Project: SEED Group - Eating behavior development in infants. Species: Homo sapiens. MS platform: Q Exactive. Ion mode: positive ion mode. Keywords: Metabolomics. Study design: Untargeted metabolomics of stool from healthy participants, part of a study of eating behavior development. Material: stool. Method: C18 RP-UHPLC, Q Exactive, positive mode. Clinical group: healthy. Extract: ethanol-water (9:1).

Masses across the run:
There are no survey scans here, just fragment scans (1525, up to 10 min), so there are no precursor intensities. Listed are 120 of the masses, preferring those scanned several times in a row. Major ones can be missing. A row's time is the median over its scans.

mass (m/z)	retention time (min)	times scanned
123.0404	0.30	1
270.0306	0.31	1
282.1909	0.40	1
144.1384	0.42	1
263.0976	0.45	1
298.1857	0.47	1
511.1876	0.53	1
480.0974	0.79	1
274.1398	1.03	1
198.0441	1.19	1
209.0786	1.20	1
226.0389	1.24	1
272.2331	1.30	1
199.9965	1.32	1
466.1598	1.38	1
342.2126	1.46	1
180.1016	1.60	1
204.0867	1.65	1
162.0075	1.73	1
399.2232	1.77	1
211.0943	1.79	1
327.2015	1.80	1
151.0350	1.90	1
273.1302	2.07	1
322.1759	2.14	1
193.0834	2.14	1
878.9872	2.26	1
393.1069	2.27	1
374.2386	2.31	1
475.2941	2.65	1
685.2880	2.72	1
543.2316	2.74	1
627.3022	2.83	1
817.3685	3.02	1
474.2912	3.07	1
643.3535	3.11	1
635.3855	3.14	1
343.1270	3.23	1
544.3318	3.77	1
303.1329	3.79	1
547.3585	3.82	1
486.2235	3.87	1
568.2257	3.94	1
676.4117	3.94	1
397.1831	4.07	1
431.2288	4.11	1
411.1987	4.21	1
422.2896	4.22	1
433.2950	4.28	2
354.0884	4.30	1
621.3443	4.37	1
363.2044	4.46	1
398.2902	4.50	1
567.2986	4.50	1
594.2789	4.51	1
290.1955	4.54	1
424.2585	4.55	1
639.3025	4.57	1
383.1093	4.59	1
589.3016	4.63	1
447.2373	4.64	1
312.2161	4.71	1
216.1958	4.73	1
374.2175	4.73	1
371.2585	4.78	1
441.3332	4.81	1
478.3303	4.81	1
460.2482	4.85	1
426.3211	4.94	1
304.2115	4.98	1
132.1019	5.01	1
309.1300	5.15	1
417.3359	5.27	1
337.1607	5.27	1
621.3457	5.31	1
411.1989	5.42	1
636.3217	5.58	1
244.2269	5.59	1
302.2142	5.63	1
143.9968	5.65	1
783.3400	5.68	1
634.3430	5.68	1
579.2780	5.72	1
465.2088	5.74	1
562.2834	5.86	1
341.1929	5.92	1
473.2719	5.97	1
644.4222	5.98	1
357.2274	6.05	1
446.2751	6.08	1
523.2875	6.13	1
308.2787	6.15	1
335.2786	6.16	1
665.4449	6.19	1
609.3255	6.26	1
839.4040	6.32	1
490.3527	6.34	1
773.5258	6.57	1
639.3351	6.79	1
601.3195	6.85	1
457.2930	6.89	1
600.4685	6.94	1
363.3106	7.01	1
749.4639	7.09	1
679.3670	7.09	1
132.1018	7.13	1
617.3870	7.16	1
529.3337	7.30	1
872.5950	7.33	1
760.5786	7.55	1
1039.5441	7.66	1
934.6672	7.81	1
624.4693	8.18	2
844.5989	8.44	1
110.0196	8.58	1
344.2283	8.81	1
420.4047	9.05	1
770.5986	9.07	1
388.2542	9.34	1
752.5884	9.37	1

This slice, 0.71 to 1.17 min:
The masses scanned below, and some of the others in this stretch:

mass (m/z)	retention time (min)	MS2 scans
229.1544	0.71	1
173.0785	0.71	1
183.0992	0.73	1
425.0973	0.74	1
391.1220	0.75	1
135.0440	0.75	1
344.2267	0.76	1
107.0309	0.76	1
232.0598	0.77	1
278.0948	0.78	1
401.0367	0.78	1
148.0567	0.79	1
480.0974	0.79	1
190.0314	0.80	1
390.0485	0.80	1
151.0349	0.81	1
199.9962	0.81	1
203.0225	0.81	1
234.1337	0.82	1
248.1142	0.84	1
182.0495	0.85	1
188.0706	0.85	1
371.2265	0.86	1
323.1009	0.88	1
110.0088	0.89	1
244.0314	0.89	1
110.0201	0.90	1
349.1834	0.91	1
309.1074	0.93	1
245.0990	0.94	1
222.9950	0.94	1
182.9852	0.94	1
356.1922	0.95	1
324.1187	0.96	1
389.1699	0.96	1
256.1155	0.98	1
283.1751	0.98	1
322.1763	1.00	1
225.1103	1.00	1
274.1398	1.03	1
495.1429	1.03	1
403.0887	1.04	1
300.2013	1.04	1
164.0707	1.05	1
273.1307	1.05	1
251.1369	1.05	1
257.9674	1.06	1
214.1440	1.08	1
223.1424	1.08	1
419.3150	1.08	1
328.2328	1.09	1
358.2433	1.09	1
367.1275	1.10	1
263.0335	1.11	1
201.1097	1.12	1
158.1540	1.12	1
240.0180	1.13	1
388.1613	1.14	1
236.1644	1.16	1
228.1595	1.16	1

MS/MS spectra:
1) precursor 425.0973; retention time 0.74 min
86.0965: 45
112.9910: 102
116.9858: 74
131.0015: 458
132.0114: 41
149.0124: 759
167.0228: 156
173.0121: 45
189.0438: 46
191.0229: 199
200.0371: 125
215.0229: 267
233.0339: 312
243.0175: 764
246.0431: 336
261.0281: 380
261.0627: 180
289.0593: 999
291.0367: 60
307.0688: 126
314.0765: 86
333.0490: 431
Candidate ion formulas, none certain: C13H21N4O10S+, score 0.30. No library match.

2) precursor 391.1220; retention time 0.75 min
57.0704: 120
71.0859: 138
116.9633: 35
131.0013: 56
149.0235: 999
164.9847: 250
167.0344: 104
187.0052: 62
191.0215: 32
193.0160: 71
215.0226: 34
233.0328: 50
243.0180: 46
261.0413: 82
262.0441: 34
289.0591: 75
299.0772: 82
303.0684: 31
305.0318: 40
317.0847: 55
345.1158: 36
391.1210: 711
Small ions: 71.0859 C5H11+, 57.0704 C4H9+. No formula scored well. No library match.

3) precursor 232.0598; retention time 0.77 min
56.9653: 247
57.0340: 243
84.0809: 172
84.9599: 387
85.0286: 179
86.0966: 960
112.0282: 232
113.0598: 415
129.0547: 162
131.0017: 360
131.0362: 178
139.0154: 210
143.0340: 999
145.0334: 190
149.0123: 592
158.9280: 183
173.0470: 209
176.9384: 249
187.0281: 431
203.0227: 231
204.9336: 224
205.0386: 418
Small ions: 143.0340 C6H7O4+, 129.0547 C6H9O3+, 113.0598 C6H9O2+, 85.0286 C4H5O2+, 57.0340 C3H5O+. No formula scored well. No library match.

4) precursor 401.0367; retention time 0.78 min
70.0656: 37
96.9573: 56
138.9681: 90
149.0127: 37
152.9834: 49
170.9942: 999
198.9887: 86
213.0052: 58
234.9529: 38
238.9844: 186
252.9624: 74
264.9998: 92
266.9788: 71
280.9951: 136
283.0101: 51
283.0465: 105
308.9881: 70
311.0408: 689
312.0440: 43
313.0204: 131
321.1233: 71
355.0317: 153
Precursor loses CH2O2 to 355.0317, C6H10O5 to 238.9844. No formula scored well. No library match.

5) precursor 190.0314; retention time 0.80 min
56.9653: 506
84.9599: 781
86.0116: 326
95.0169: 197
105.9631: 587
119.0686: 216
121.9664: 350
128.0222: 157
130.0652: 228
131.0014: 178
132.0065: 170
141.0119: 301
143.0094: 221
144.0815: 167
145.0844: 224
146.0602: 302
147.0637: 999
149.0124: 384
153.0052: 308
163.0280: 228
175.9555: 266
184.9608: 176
Small ions: 130.0652 C9H8N+. Often a marker: 130.0652 (indole methylene); isomers are possible. No formula scored well. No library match.

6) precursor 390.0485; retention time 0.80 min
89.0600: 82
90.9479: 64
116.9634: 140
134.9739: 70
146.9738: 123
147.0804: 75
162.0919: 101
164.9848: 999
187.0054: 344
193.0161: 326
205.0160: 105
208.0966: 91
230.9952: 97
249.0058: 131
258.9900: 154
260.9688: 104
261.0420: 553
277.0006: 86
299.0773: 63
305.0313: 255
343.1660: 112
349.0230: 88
Small ions: 89.0600 C4H9O2+. Candidate ion formulas, none certain: C17H13ClN3O6+, score 0.12. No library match.

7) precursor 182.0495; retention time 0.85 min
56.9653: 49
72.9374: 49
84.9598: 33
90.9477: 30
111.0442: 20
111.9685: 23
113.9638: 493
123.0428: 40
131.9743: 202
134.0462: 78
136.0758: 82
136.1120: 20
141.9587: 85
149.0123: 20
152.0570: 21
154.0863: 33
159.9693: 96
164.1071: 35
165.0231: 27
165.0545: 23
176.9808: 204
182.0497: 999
Reads as iron adduct ion (FeC7H14N2+). Estimated probability 0.74.

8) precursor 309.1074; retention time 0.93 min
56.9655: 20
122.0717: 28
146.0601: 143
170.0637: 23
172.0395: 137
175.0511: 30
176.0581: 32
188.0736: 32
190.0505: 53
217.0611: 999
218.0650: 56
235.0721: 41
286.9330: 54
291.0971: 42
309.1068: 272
Candidate ion formulas, none certain: C14H17N2O6+, score 0.81. The first would be C14H16N2O6 as [M+H]+. Under C14H17N2O6+: assigned ions: 291.0971 C14H15N2O5+, 235.0721 C11H11N2O4+, 217.0611 C11H9N2O3+, 190.0505 C10H8NO3+, 172.0395 C10H6NO2+, 146.0601 C9H8NO+. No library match.

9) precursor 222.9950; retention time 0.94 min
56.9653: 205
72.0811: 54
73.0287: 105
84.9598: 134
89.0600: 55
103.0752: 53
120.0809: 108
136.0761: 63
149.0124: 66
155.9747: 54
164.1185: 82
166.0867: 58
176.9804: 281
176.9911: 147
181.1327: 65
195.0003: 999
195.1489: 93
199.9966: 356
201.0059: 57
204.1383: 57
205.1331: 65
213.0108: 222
Precursor loses CO to 195.0003. No formula scored well. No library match.

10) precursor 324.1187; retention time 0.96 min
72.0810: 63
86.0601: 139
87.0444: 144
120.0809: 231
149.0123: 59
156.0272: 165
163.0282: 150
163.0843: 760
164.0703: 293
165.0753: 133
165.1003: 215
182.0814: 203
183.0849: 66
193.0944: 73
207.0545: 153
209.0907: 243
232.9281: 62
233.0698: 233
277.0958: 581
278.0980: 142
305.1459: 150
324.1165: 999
Small ions: 120.0809 C8H10N+, 87.0444 C4H7O2+, 86.0601 C4H8NO+, 72.0810 C4H10N+. Often a marker: 120.0809 (phenylalanine immonium); isomers are possible. Candidate ion formulas, none certain: C14H18N3O6+, score 0.49. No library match.

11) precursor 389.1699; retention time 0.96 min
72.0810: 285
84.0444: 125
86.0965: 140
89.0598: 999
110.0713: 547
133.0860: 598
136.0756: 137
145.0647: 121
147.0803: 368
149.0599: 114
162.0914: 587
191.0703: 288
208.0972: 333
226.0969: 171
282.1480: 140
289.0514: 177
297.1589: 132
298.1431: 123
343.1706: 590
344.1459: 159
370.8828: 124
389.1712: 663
Small ions: 136.0756 C8H10NO+, 110.0713 C5H8N3+, 89.0598 C4H9O2+, 86.0965 C5H12N+, 84.0444 C4H6NO+, 72.0810 C4H10N+. Often a marker: 110.0713 (histidine immonium), 89.0598 (polyethylene glycol unit); isomers are possible. No formula scored well. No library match.

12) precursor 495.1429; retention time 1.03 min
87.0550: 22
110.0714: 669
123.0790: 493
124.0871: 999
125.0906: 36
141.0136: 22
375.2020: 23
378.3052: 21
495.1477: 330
Small ions: 124.0871 C6H10N3+, 110.0714 C5H8N3+. Often a marker: 110.0714 (histidine immonium); isomers are possible. No formula scored well. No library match.

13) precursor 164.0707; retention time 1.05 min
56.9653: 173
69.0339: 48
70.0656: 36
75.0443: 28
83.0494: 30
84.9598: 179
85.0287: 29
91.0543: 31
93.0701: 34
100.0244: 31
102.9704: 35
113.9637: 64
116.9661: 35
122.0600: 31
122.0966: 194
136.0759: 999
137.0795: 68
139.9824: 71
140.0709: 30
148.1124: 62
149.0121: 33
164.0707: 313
C9H10NO2+; most likely C9H9NO2 as [M+H]+. No structure assigned. Estimated probability 0.82.
Annotated peaks: 164.0707 C9H10NO2+ precursor | 136.0759 C8H10NO+ (CO lost) | 69.0339 C4H5O+ (C5H5NO lost)

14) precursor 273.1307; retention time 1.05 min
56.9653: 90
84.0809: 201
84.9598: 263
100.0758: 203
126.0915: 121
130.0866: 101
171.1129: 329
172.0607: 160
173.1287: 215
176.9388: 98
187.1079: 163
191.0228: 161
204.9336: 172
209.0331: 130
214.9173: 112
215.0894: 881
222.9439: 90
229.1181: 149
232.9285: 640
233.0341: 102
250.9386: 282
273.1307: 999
Small ions: 171.1129 C8H15N2O2+, 130.0866 C6H12NO2+, 126.0915 C7H12NO+, 100.0758 C5H10NO+, 84.0809 C5H10N+. Often a marker: 84.0809 (lysine or pipecolate immonium); isomers are possible. No formula scored well. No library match.

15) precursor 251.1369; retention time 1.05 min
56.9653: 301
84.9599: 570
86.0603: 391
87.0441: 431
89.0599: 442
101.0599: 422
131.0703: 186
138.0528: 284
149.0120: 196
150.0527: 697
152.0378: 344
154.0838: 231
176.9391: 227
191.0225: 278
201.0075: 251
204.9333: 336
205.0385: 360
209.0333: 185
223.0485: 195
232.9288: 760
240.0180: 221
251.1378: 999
Best ion formula, uncertain: C11H20N2NaO3+. A better scan would help confirm this.

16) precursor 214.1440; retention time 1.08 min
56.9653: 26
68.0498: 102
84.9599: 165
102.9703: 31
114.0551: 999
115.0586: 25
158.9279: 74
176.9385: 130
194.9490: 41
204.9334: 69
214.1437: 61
C11H20NO3+; most likely C11H19NO3 as [M+H]+. No structure assigned. Estimated probability 0.90. Likely class: Carboxylic acids and derivatives.
Annotated peaks: 214.1437 C11H20NO3+ precursor | 114.0551 C5H8NO2+ | 68.0498 C4H6N+

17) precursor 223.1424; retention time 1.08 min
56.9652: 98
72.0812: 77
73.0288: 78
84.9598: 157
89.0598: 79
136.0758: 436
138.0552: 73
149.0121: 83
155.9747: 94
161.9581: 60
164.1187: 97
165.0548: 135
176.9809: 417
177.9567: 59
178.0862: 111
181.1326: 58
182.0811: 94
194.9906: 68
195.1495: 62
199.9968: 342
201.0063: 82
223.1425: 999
Best ion formula, uncertain: C10H20N2NaO2+. This ion alone may not settle the call.

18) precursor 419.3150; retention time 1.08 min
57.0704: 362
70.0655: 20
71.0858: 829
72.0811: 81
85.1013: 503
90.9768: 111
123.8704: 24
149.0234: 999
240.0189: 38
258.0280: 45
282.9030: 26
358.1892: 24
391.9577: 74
Candidate ion formulas, none certain: C26H43O4+, score 0.82. The first would be C26H42O4 as [M+H]+. Under C26H43O4+: fragments: 149.0234 C8H5O3+, 85.1013 C6H13+, 71.0858 C5H11+, 57.0704 C4H9+. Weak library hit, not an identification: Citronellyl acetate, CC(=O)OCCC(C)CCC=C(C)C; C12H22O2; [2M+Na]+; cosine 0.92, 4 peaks.

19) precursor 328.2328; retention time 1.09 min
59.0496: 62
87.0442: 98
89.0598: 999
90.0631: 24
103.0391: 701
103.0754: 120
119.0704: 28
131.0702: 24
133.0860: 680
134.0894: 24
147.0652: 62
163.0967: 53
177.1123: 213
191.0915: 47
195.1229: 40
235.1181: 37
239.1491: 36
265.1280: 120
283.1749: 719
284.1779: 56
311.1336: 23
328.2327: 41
C14H34NO7+; most likely C14H30O7 as [M+NH4]+. No structure assigned. Estimated probability 0.89. Likely class: Organooxygen compounds.
Annotated peaks: 328.2327 C14H34NO7+ precursor | 283.1749 C12H27O7+ (C2H7N lost) | 195.1229 C8H19O5+ | 177.1123 C8H17O4+ | 163.0967 C7H15O4+ | 147.0652 C6H11O4+ | 103.0754 C5H11O2+ | 103.0391 C4H7O3+ | 89.0598 C4H9O2+ | 87.0442 C4H7O2+ | 59.0496 C3H7O+
Ranked candidates for C14H30O7 [M+NH4]+: CCOCCOCCOCCOCCOCCOCCO 0.38 | CCC(O)COCCOCCOCCOCCOCCO 0.04 | other 0.58

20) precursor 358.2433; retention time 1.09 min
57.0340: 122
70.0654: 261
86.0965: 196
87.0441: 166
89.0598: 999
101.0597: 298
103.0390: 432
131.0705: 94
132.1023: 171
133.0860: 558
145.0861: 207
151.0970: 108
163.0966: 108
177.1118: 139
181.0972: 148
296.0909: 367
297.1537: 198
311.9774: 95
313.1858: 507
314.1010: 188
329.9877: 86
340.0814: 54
Best ion formula, uncertain: C15H36NO8+. Estimated probability 0.79.
Annotated peaks: 313.1858 C13H29O8+ (C2H7N lost) | 177.1118 C8H17O4+ | 163.0966 C7H15O4+ | 151.0970 C6H15O4+ | 145.0861 C7H13O3+ | 131.0705 C6H11O3+ | 103.0390 C4H7O3+ | 101.0597 C5H9O2+ | 89.0598 C4H9O2+ | 87.0441 C4H7O2+ | 57.0340 C3H5O+

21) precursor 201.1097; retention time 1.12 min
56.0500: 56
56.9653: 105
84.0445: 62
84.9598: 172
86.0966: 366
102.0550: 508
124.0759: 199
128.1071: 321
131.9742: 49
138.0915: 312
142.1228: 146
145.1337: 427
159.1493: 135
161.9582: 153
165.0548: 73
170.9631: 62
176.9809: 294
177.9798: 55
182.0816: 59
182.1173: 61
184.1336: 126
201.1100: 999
Small ions: 128.1071 C7H14NO+, 124.0759 C7H10NO+, 56.0500 C3H6N+. No formula scored well. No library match.

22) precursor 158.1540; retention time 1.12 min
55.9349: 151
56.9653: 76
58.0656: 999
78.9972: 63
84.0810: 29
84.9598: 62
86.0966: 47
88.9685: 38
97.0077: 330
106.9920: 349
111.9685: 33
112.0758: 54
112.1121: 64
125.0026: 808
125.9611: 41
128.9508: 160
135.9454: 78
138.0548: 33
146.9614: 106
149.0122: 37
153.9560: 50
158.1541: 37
Tentatively 2,2,6,6-Tetramethyl-4-piperidinol, CC1(C)CC(O)CC(C)(C)N1 (C9H19NO, [M+H]+). Some main peaks are unassigned, so the spectrum may be mixed.

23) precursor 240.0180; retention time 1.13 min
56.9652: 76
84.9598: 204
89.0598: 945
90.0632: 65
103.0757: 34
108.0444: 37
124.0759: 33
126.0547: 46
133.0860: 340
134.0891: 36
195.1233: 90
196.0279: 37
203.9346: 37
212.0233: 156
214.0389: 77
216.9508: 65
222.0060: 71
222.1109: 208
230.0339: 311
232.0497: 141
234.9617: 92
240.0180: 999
Precursor loses CO to 212.0233. Small ions: 89.0598 C4H9O2+. Often a marker: 89.0598 (polyethylene glycol unit); isomers are possible. No formula scored well. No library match.

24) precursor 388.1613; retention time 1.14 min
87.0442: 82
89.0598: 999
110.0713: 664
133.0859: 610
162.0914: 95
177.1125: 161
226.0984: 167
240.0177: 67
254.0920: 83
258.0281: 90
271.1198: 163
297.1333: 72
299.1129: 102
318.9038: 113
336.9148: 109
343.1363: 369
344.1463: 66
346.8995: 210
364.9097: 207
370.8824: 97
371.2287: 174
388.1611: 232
Small ions: 110.0713 C5H8N3+, 89.0598 C4H9O2+, 87.0442 C4H7O2+. Often a marker: 110.0713 (histidine immonium), 89.0598 (polyethylene glycol unit); isomers are possible. Candidate ion formulas, none certain: C18H22N5O5+, score 0.34. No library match.

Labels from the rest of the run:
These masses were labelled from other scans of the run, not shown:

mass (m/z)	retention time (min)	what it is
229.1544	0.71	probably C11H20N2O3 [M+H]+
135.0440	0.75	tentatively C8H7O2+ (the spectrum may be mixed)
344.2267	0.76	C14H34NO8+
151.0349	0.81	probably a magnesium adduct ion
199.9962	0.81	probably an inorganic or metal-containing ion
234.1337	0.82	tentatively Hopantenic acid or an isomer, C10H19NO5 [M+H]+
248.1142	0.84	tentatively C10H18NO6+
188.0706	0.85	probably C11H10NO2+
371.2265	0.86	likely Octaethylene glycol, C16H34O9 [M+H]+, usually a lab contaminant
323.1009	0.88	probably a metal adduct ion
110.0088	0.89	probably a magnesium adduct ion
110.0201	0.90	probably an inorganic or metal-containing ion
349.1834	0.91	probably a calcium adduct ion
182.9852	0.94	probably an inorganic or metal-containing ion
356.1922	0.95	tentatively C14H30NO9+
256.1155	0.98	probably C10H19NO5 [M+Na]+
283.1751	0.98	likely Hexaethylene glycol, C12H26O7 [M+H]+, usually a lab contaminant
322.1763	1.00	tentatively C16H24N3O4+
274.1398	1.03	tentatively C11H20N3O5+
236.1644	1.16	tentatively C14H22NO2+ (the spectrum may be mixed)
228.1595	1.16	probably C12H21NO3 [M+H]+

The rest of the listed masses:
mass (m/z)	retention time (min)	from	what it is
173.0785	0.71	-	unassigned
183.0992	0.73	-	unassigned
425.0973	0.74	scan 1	unassigned
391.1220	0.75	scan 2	unassigned
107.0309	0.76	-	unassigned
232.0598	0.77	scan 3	unassigned
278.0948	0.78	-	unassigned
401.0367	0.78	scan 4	unassigned
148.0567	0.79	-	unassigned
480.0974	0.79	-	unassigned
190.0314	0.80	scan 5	unassigned
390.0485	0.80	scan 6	unassigned
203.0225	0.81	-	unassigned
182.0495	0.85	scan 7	probably an iron adduct ion
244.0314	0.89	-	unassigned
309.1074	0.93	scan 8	unassigned
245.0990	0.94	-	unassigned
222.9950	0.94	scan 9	unassigned
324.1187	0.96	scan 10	unassigned
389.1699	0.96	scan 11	unassigned
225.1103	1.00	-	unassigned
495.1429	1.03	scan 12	unassigned
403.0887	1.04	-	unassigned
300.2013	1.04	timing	probably [M+NH4]+ of the molecule that gives 283.1751 (likely Hexaethylene glycol), usually a lab contaminant
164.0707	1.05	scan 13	probably C9H9NO2 [M+H]+
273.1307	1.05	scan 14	unassigned
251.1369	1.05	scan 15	tentatively C11H20N2NaO3+
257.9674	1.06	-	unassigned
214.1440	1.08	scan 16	probably C11H19NO3 [M+H]+
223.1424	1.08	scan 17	tentatively C10H20N2NaO2+
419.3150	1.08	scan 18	unassigned
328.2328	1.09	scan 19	probably C14H30O7 [M+NH4]+
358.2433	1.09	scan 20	tentatively C15H36NO8+
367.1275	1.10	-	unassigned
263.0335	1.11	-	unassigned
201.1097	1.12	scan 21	unassigned
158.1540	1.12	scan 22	tentatively 2,2,6,6-Tetramethyl-4-piperidinol, C9H19NO [M+H]+ (the spectrum may be mixed), usually a lab contaminant
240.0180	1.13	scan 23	unassigned
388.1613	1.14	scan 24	unassigned

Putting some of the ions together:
- At 0.98 min, 2 masses probably come from one molecule, likely Hexaethylene glycol (C12H26O7), usually a lab contaminant: 283.1751 [M+H]+ and 300.2013 [M+NH4]+.